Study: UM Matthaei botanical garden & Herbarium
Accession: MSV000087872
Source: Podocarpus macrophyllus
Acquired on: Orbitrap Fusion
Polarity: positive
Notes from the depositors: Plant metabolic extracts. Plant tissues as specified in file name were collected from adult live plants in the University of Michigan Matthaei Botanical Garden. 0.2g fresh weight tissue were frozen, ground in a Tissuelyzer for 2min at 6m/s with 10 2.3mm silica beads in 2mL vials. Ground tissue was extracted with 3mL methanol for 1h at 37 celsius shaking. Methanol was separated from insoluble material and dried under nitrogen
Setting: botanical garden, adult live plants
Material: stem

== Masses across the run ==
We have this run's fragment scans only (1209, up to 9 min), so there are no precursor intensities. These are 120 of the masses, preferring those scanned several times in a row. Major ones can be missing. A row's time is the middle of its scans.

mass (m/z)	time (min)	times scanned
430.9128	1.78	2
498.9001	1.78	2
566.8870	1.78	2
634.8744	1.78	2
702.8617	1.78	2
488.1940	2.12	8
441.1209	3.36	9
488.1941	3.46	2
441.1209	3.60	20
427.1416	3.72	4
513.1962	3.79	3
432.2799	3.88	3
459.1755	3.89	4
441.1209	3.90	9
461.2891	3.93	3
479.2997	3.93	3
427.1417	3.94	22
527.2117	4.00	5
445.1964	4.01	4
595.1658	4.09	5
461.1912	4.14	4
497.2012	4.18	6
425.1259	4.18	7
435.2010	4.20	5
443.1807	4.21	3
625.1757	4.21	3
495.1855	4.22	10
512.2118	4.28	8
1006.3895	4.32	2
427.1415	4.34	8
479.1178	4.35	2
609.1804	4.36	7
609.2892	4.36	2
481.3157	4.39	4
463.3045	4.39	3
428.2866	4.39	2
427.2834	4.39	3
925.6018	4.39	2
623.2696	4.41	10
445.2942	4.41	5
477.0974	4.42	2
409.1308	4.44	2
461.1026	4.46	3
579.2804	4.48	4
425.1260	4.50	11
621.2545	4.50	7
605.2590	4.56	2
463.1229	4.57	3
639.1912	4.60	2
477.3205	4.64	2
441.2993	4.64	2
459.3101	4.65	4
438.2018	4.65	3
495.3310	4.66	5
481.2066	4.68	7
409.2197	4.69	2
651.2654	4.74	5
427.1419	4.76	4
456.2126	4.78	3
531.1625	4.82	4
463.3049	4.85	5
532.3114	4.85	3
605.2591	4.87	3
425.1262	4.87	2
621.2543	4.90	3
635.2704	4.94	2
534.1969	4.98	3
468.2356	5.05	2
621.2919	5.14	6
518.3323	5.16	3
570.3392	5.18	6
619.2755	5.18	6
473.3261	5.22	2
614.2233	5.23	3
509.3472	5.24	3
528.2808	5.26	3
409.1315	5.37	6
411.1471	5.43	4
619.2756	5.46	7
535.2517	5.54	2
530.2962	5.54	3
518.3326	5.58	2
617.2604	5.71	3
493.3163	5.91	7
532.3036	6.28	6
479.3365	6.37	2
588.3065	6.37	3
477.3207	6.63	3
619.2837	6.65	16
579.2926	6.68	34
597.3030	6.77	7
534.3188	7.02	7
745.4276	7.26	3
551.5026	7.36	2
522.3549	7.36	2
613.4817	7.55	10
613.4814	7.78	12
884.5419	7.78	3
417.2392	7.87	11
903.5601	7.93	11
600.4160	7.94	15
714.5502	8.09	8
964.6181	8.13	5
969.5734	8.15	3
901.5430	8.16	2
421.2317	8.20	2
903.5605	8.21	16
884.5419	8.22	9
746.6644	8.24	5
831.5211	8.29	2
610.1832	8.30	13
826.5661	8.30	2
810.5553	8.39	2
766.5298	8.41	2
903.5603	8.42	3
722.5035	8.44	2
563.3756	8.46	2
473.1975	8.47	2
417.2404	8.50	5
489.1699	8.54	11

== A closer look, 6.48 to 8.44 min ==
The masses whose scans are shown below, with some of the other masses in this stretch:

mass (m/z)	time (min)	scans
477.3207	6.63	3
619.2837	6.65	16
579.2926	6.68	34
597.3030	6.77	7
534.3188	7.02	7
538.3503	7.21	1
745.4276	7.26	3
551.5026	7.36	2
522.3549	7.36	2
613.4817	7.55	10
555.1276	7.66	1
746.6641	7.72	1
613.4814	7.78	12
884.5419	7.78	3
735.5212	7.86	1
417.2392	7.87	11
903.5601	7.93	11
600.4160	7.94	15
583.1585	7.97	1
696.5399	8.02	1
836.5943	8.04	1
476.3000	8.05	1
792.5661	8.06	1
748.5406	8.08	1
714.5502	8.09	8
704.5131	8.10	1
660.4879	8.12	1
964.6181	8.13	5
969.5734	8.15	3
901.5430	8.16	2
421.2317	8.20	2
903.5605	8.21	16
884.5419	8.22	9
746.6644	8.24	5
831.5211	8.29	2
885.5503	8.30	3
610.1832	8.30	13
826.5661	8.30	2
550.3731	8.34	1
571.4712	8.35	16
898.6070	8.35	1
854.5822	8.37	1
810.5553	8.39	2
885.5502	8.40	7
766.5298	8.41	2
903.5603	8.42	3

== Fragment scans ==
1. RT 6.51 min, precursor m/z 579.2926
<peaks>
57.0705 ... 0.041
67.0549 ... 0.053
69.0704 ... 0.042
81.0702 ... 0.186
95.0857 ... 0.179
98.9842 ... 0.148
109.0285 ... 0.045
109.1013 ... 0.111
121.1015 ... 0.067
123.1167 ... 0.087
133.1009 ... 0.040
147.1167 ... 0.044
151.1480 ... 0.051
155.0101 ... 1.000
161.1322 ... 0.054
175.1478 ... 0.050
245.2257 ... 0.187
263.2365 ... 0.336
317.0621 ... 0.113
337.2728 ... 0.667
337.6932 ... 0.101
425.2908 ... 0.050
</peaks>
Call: Tentative composition C27H48O11P+. Likely class: Glycerophospholipids.
Annotated peaks: 57.0705: C4H9+ | 67.0549: C5H7+ | 69.0704: C5H9+ | 81.0702: C6H9+ | 95.0857: C7H11+ | 98.9842: H4O4P+ | 109.0285: C6H5O2+ | 109.1013: C8H13+ | 121.1015: C9H13+ | 123.1167: C9H15+ | 147.1167: C11H15+ | 151.1480: C11H19+ | 155.0101: C3H8O5P+ | 161.1322: C12H17+ | 175.1478: C13H19+ | 245.2257: C18H29+ | 263.2365: C18H31O+ | 425.2908: C24H41O6+

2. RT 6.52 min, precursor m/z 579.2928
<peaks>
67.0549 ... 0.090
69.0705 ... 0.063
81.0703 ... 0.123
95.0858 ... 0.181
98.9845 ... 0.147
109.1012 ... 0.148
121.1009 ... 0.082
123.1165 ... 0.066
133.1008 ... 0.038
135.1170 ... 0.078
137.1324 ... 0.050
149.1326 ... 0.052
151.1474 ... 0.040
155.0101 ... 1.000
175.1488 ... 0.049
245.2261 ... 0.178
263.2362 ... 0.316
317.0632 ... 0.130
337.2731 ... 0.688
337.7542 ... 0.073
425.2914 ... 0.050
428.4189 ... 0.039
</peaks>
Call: Tentative composition C27H48O11P+. Likely class: Glycerophospholipids.
Annotated peaks: 67.0549: C5H7+ | 69.0705: C5H9+ | 81.0703: C6H9+ | 95.0858: C7H11+ | 98.9845: H4O4P+ | 109.1012: C8H13+ | 121.1009: C9H13+ | 123.1165: C9H15+ | 135.1170: C10H15+ | 137.1324: C10H17+ | 149.1326: C11H17+ | 155.0101: C3H8O5P+ | 175.1488: C13H19+ | 245.2261: C18H29+ | 263.2362: C18H31O+ | 317.0632: C9H18O10P+ | 337.2731: C21H37O3+ | 425.2914: C24H41O6+

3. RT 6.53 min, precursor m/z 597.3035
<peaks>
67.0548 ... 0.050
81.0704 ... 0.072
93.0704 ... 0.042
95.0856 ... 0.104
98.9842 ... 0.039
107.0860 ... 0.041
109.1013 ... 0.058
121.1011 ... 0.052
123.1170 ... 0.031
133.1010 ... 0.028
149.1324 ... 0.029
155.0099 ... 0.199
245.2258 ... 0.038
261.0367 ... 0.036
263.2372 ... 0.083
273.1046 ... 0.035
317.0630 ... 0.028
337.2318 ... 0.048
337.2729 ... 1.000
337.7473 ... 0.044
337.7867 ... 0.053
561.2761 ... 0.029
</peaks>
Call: A weak lead: LPI 18:2, C27H49O12P, [M+H]+.
Annotated peaks: 67.0548: C5H7+ | 81.0704: C6H9+ | 93.0704: C7H9+ | 95.0856: C7H11+ | 107.0860: C8H11+ | 109.1013: C8H13+ | 121.1011: C9H13+ | 155.0099: C3H8O5P+ | 263.2372: C18H31O+ | 337.2729: C21H37O3+

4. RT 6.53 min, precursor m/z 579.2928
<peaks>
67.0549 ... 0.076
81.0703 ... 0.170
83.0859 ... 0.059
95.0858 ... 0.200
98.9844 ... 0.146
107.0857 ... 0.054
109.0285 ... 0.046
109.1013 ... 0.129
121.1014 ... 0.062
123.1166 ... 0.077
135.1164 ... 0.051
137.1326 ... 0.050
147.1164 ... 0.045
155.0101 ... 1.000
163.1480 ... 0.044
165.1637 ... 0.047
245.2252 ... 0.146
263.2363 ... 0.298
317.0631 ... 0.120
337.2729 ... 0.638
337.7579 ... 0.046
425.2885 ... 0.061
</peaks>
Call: Tentative composition C27H48O11P+. Likely class: Glycerophospholipids.
Annotated peaks: 67.0549: C5H7+ | 81.0703: C6H9+ | 83.0859: C6H11+ | 95.0858: C7H11+ | 98.9844: H4O4P+ | 107.0857: C8H11+ | 109.0285: C6H5O2+ | 109.1013: C8H13+ | 121.1014: C9H13+ | 123.1166: C9H15+ | 135.1164: C10H15+ | 137.1326: C10H17+ | 147.1164: C11H15+ | 155.0101: C3H8O5P+ | 163.1480: C12H19+ | 165.1637: C12H21+ | 263.2363: C18H31O+ | 317.0631: C9H18O10P+ | 337.2729: C21H37O3+

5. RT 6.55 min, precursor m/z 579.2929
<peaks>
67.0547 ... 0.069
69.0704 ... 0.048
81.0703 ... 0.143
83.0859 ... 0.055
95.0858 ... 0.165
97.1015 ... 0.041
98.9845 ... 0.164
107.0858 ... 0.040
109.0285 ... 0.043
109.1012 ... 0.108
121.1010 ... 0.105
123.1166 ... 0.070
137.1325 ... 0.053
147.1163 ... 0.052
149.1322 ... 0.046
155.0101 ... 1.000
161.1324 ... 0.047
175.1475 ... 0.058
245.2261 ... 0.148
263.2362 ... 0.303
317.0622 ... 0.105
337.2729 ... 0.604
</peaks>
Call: Tentative composition C27H48O11P+. Likely class: Glycerophospholipids.
Annotated peaks: 67.0547: C5H7+ | 69.0704: C5H9+ | 81.0703: C6H9+ | 83.0859: C6H11+ | 95.0858: C7H11+ | 97.1015: C7H13+ | 98.9845: H4O4P+ | 107.0858: C8H11+ | 109.0285: C6H5O2+ | 109.1012: C8H13+ | 121.1010: C9H13+ | 123.1166: C9H15+ | 137.1325: C10H17+ | 147.1163: C11H15+ | 149.1322: C11H17+ | 155.0101: C3H8O5P+ | 161.1324: C12H17+ | 175.1475: C13H19+ | 245.2261: C18H29+ | 263.2362: C18H31O+ | 337.2729: C21H37O3+

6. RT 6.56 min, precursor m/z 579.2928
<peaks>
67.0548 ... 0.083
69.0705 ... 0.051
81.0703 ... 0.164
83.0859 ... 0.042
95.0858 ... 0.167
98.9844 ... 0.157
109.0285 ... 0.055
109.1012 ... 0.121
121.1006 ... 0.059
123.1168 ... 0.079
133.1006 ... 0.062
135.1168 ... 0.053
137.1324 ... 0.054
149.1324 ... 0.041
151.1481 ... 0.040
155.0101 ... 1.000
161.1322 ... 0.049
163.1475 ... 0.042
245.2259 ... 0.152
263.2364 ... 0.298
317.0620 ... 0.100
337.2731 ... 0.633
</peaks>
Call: Tentative composition C27H48O11P+. Likely class: Glycerophospholipids.
Annotated peaks: 67.0548: C5H7+ | 69.0705: C5H9+ | 81.0703: C6H9+ | 83.0859: C6H11+ | 95.0858: C7H11+ | 98.9844: H4O4P+ | 109.0285: C6H5O2+ | 109.1012: C8H13+ | 121.1006: C9H13+ | 123.1168: C9H15+ | 133.1006: C10H13+ | 135.1168: C10H15+ | 137.1324: C10H17+ | 149.1324: C11H17+ | 151.1481: C11H19+ | 155.0101: C3H8O5P+ | 161.1322: C12H17+ | 163.1475: C12H19+ | 245.2259: C18H29+ | 263.2364: C18H31O+ | 337.2731: C21H37O3+

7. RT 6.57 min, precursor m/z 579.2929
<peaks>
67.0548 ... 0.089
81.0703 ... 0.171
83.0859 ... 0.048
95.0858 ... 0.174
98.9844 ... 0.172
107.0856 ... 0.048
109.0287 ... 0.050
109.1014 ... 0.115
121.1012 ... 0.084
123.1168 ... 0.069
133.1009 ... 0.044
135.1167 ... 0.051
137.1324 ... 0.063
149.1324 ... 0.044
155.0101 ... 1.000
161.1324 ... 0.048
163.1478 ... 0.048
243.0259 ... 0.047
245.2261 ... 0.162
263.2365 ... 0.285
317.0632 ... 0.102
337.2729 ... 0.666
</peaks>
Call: Tentative composition C27H48O11P+. Likely class: Glycerophospholipids.
Annotated peaks: 67.0548: C5H7+ | 81.0703: C6H9+ | 83.0859: C6H11+ | 95.0858: C7H11+ | 98.9844: H4O4P+ | 107.0856: C8H11+ | 109.0287: C6H5O2+ | 109.1014: C8H13+ | 121.1012: C9H13+ | 123.1168: C9H15+ | 133.1009: C10H13+ | 135.1167: C10H15+ | 137.1324: C10H17+ | 149.1324: C11H17+ | 155.0101: C3H8O5P+ | 161.1324: C12H17+ | 163.1478: C12H19+ | 243.0259: C6H12O8P+ | 245.2261: C18H29+ | 263.2365: C18H31O+ | 317.0632: C9H18O10P+ | 337.2729: C21H37O3+

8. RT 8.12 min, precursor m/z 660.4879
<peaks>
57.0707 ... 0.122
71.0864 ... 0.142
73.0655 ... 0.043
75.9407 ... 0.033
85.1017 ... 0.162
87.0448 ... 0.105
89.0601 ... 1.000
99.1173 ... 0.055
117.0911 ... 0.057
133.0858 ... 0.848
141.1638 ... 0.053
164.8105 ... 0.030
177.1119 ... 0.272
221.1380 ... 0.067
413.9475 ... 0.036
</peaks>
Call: Likely formula C32H66O12 ([M+NH4]+, ion C32H70NO12+). Likely class: Organooxygen compounds.
Possible structures for C32H66O12 [M+NH4]+ (probability): CCCCCCCCCCOCCOCCOCCOCCOCCOCCOCCOCCOCCOCCOCCO, p=55% | none of these, p=45%
Annotated peaks: 57.0707: C4H9+ | 71.0864: C5H11+ | 73.0655: C4H9O+ | 85.1017: C6H13+ | 87.0448: C4H7O2+ | 89.0601: C4H9O2+ | 99.1173: C7H15+ | 117.0911: C6H13O2+ | 133.0858: C6H13O3+ | 141.1638: C10H21+ | 177.1119: C8H17O4+ | 221.1380: C10H21O5+

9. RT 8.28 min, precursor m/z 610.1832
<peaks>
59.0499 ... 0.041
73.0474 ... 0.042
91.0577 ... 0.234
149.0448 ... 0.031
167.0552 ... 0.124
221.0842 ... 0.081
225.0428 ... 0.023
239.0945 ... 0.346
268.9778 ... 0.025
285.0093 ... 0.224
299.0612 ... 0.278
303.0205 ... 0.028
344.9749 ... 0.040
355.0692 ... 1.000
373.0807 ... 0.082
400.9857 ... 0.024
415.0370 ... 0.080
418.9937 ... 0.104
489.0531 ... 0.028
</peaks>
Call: Likely siloxane background ion.

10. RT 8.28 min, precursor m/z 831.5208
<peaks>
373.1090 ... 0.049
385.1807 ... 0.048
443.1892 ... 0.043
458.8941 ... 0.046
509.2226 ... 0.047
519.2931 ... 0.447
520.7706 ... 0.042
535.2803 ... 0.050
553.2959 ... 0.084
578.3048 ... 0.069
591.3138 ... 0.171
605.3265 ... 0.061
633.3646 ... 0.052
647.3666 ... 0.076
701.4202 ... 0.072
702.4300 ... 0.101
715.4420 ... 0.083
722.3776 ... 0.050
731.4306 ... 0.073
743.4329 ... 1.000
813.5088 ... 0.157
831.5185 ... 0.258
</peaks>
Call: Tentative composition C42H75N2O14+. This ion alone may not settle the call.
Annotated peaks: 373.1090: C11H21N2O12+ | 509.2226: C22H37O13+ | 519.2931: C24H43N2O10+ | 553.2959: C24H45N2O12+ | 591.3138: C27H47N2O12+ | 605.3265: C28H49N2O12+ | 701.4202: C35H61N2O12+ | 702.4300: C35H62N2O12+• | 715.4420: C41H63O10+ | 743.4329: C37H63N2O13+ (loss of C5H12O) | 813.5088: C42H73N2O13+ (loss of H2O) | 831.5185: C42H75N2O14+ (precursor)

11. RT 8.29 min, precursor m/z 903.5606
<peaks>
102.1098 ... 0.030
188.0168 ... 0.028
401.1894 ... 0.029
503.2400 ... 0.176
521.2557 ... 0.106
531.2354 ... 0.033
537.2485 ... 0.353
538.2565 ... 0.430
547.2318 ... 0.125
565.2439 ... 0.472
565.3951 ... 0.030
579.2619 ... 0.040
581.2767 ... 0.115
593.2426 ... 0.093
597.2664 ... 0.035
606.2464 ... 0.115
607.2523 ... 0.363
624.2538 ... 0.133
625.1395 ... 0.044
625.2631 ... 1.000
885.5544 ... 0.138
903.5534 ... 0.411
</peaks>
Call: Tentative composition C55H75N4O7+. Likely class: Tetrapyrroles and derivatives.
Annotated peaks: 521.2557: C32H33N4O3+ | 537.2485: C32H33N4O4+ | 538.2565: C29H36N3O7+ | 547.2318: C30H33N3O7+• | 565.2439: C33H33N4O5+ | 581.2767: C34H37N4O5+ | 606.2464: C35H34N4O6+• | 885.5544: C55H73N4O6+ (loss of H2O) | 903.5534: C55H75N4O7+ (precursor)

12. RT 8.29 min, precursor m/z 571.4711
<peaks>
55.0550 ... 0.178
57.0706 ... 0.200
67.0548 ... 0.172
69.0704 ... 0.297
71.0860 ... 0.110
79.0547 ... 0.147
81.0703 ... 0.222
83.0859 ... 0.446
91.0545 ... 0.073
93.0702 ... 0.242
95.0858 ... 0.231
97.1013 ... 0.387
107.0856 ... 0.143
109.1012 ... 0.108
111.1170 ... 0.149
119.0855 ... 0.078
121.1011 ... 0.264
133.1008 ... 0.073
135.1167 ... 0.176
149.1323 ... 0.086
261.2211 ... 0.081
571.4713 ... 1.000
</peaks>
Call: Tentative composition C37H63O4+.
Annotated peaks: 55.0550: C4H7+ | 57.0706: C4H9+ | 67.0548: C5H7+ | 69.0704: C5H9+ | 71.0860: C5H11+ | 79.0547: C6H7+ | 81.0703: C6H9+ | 83.0859: C6H11+ | 91.0545: C7H7+ | 93.0702: C7H9+ | 95.0858: C7H11+ | 97.1013: C7H13+ | 107.0856: C8H11+ | 109.1012: C8H13+ | 111.1170: C8H15+ | 119.0855: C9H11+ | 121.1011: C9H13+ | 133.1008: C10H13+ | 135.1167: C10H15+ | 149.1323: C11H17+ | 261.2211: C18H29O+ | 571.4713: C37H63O4+ (precursor)

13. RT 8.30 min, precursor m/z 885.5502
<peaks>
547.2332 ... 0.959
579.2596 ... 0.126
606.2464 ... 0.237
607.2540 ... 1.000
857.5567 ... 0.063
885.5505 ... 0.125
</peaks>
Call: [M+H]+ of C55H72N4O6; a weak lead is Pheophytin-b, C=Cc1c(C)c2cc3nc(c4c5[nH]c(cc6nc(cc1[nH]2)C(C=O)=C6CC)c(C)c5C(=O)C4C(=O)OC)C(CCC(=O)OCC=C(C)CCCC(C)CCCC(C)CCCC(C)C)C3C or something close to it. Likely class: Tetrapyrroles and derivatives.
Annotated peaks: 547.2332: C33H31N4O4+ | 579.2596: C34H35N4O5+ | 606.2464: C35H34N4O6+• | 607.2540: C35H35N4O6+ | 857.5567: C54H73N4O5+ (loss of CO) | 885.5505: C55H73N4O6+ (precursor)

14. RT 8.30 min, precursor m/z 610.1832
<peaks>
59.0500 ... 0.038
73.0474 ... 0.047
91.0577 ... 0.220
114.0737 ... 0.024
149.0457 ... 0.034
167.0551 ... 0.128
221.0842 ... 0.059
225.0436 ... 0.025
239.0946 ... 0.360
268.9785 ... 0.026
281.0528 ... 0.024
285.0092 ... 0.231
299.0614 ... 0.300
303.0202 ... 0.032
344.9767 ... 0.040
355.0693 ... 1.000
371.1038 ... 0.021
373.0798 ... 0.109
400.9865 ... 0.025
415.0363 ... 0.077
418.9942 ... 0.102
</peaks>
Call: Likely siloxane background ion.

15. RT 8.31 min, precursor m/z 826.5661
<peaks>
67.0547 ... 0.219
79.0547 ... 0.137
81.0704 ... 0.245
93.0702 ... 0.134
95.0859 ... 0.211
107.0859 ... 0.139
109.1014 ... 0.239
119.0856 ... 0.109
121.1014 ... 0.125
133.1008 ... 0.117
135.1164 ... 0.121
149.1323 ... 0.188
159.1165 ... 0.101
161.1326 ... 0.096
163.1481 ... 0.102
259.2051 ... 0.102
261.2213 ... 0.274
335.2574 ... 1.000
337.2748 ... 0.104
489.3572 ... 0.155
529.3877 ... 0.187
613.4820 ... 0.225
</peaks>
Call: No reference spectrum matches. No formula scored well. By mass alone: 163.1481 C12H19+, 161.1326 C12H17+, 159.1165 C12H15+, 149.1323 C11H17+, 135.1164 C10H15+, 133.1008 C10H13+, 121.1014 C9H13+, 119.0856 C9H11+, 109.1014 C8H13+, 107.0859 C8H11+, 95.0859 C7H11+, 93.0702 C7H9+, 81.0704 C6H9+, 79.0547 C6H7+, 67.0547 C5H7+.

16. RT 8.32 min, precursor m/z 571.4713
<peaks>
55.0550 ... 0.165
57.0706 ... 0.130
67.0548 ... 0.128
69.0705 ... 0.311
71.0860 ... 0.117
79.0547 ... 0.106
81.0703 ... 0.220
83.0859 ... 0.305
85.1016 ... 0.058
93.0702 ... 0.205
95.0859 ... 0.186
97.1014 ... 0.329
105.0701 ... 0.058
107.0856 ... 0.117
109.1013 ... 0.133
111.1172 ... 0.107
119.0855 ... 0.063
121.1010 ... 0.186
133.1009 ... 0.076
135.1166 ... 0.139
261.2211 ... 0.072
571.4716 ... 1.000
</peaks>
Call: Tentative composition C37H63O4+.
Annotated peaks: 55.0550: C4H7+ | 57.0706: C4H9+ | 67.0548: C5H7+ | 69.0705: C5H9+ | 71.0860: C5H11+ | 79.0547: C6H7+ | 81.0703: C6H9+ | 83.0859: C6H11+ | 85.1016: C6H13+ | 93.0702: C7H9+ | 95.0859: C7H11+ | 97.1014: C7H13+ | 105.0701: C8H9+ | 107.0856: C8H11+ | 109.1013: C8H13+ | 111.1172: C8H15+ | 119.0855: C9H11+ | 121.1010: C9H13+ | 133.1009: C10H13+ | 135.1166: C10H15+ | 261.2211: C18H29O+ | 571.4716: C37H63O4+ (precursor)

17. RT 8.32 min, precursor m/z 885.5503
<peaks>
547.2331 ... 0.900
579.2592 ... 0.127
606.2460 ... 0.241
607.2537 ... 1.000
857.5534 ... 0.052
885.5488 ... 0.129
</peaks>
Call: [M+H]+ of C55H72N4O6; a weak lead is Pheophytin-b, C=Cc1c(C)c2cc3nc(c4c5[nH]c(cc6nc(cc1[nH]2)C(C=O)=C6CC)c(C)c5C(=O)C4C(=O)OC)C(CCC(=O)OCC=C(C)CCCC(C)CCCC(C)CCCC(C)C)C3C or something close to it. Likely class: Tetrapyrroles and derivatives.
Annotated peaks: 547.2331: C33H31N4O4+ | 579.2592: C34H35N4O5+ | 606.2460: C35H34N4O6+• | 607.2537: C35H35N4O6+ | 885.5488: C55H73N4O6+ (precursor)

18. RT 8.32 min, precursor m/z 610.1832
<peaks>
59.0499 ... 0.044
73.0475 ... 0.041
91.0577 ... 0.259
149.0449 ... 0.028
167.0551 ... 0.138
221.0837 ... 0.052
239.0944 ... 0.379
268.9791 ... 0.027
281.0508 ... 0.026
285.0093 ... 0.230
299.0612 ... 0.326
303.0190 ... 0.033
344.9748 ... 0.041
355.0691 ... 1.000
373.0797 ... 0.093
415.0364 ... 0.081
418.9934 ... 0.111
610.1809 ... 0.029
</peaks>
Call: Likely siloxane background ion.

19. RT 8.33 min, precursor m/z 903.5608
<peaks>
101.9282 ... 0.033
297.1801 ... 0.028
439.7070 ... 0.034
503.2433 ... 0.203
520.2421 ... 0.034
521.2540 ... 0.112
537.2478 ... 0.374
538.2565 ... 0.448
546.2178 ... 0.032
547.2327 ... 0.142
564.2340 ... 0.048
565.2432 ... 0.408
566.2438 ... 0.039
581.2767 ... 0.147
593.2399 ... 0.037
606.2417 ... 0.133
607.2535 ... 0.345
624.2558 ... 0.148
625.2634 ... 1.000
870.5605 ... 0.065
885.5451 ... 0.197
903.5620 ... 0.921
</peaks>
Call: Tentative composition C45H84NaO16+. This ion alone may not settle the call.

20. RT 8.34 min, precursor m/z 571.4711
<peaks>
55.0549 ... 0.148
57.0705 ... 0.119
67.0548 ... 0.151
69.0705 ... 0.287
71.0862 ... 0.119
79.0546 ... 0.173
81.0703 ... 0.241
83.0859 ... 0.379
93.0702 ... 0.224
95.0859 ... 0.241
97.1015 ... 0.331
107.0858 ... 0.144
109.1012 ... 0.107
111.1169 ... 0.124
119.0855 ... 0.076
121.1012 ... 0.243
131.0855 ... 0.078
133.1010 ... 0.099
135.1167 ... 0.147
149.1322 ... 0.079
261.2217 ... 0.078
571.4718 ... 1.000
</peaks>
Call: Tentative composition C37H63O4+.
Annotated peaks: 55.0549: C4H7+ | 57.0705: C4H9+ | 67.0548: C5H7+ | 69.0705: C5H9+ | 71.0862: C5H11+ | 79.0546: C6H7+ | 81.0703: C6H9+ | 83.0859: C6H11+ | 93.0702: C7H9+ | 95.0859: C7H11+ | 97.1015: C7H13+ | 107.0858: C8H11+ | 109.1012: C8H13+ | 111.1169: C8H15+ | 119.0855: C9H11+ | 121.1012: C9H13+ | 131.0855: C10H11+ | 133.1010: C10H13+ | 135.1167: C10H15+ | 149.1322: C11H17+ | 261.2217: C18H29O+ | 571.4718: C37H63O4+ (precursor)

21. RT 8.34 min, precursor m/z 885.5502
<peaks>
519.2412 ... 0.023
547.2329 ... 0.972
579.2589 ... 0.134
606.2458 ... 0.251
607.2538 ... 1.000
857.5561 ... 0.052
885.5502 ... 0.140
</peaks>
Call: [M+H]+ of C55H72N4O6; a weak lead is Pheophytin-b, C=Cc1c(C)c2cc3nc(c4c5[nH]c(cc6nc(cc1[nH]2)C(C=O)=C6CC)c(C)c5C(=O)C4C(=O)OC)C(CCC(=O)OCC=C(C)CCCC(C)CCCC(C)CCCC(C)C)C3C or something close to it. Likely class: Tetrapyrroles and derivatives.
Annotated peaks: 547.2329: C33H31N4O4+ | 579.2589: C34H35N4O5+ | 606.2458: C35H34N4O6+• | 607.2538: C35H35N4O6+ | 857.5561: C54H73N4O5+ (loss of CO) | 885.5502: C55H73N4O6+ (precursor)

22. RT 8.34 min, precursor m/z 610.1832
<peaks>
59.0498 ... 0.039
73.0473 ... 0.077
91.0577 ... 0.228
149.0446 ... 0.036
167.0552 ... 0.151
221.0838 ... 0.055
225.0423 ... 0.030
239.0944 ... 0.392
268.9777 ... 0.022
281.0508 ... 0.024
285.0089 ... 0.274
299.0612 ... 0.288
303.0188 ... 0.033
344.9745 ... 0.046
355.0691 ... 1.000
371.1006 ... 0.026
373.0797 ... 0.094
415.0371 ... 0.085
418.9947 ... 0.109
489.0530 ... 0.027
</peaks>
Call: Likely siloxane background ion.

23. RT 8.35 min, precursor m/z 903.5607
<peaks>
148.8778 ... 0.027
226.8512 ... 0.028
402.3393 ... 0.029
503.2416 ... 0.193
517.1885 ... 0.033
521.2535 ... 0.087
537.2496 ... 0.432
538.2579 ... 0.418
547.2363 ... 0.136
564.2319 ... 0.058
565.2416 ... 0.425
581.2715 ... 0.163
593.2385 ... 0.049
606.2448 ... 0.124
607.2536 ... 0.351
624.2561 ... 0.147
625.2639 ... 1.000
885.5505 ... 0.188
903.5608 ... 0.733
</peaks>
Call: Tentative composition C45H84NaO16+. This ion alone may not settle the call.

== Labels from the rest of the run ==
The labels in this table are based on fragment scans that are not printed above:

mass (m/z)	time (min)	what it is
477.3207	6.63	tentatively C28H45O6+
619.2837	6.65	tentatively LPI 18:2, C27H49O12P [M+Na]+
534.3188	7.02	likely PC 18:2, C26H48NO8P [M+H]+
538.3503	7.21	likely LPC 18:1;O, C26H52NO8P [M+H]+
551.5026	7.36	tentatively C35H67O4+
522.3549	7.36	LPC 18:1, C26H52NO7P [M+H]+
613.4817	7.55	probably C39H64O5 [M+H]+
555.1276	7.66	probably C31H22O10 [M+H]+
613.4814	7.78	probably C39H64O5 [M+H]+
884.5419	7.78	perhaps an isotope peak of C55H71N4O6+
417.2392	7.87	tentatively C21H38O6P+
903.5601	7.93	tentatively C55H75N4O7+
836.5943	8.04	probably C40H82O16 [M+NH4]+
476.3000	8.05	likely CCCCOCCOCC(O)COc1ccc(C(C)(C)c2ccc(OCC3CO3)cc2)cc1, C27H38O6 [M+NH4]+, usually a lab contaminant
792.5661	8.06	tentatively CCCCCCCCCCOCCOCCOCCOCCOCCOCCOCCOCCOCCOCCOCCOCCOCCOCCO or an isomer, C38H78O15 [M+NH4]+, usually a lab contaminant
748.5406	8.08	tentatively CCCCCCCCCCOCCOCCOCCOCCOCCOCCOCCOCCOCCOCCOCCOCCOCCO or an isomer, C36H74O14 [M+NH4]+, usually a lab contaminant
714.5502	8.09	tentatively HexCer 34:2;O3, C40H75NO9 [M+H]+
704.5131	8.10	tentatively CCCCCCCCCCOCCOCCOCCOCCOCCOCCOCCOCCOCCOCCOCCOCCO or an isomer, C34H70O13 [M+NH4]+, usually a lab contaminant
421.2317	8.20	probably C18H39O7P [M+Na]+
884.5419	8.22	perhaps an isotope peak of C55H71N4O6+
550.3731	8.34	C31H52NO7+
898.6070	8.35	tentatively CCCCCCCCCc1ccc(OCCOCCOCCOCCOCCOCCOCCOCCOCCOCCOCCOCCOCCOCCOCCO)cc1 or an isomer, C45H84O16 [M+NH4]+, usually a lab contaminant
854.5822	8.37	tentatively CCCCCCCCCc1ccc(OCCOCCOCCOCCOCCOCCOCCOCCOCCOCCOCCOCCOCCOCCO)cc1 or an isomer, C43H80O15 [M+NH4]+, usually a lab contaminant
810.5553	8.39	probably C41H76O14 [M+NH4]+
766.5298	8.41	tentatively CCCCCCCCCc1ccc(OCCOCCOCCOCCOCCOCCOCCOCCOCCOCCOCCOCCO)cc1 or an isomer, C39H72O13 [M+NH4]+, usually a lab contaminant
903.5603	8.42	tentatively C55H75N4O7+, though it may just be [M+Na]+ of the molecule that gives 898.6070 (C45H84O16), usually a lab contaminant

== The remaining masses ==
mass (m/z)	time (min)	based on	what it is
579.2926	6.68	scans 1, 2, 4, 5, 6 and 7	tentatively C27H48O11P+
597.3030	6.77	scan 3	tentatively LPI 18:2, C27H49O12P [M+H]+
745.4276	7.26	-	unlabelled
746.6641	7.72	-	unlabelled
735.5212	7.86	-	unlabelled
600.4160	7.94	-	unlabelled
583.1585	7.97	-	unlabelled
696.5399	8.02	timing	probably [M+H-H2O]+ of the molecule that gives 714.5502 (tentatively HexCer 34:2;O3)
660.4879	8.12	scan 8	probably C32H66O12 [M+NH4]+
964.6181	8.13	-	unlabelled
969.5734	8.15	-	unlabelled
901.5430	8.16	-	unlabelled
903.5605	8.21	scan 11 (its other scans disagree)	tentatively C55H75N4O7+
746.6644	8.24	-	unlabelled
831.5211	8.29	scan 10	tentatively C42H75N2O14+
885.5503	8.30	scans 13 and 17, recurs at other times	tentatively Pheophytin-b or an isomer, C55H72N4O6 [M+H]+ (perhaps background, or a peak's tail)
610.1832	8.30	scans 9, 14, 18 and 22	probably a siloxane background ion
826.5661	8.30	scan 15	unlabelled
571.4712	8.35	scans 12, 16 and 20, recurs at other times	tentatively C37H63O4+ (perhaps background, or a peak's tail)
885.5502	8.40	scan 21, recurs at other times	tentatively Pheophytin-b or an isomer, C55H72N4O6 [M+H]+ (perhaps background, or a peak's tail)

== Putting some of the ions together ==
- At 8.09 min, 2 masses probably come from one molecule, tentatively HexCer 34:2;O3 (C40H75NO9): 714.5502 [M+H]+ and 696.5399 [M+H-H2O]+.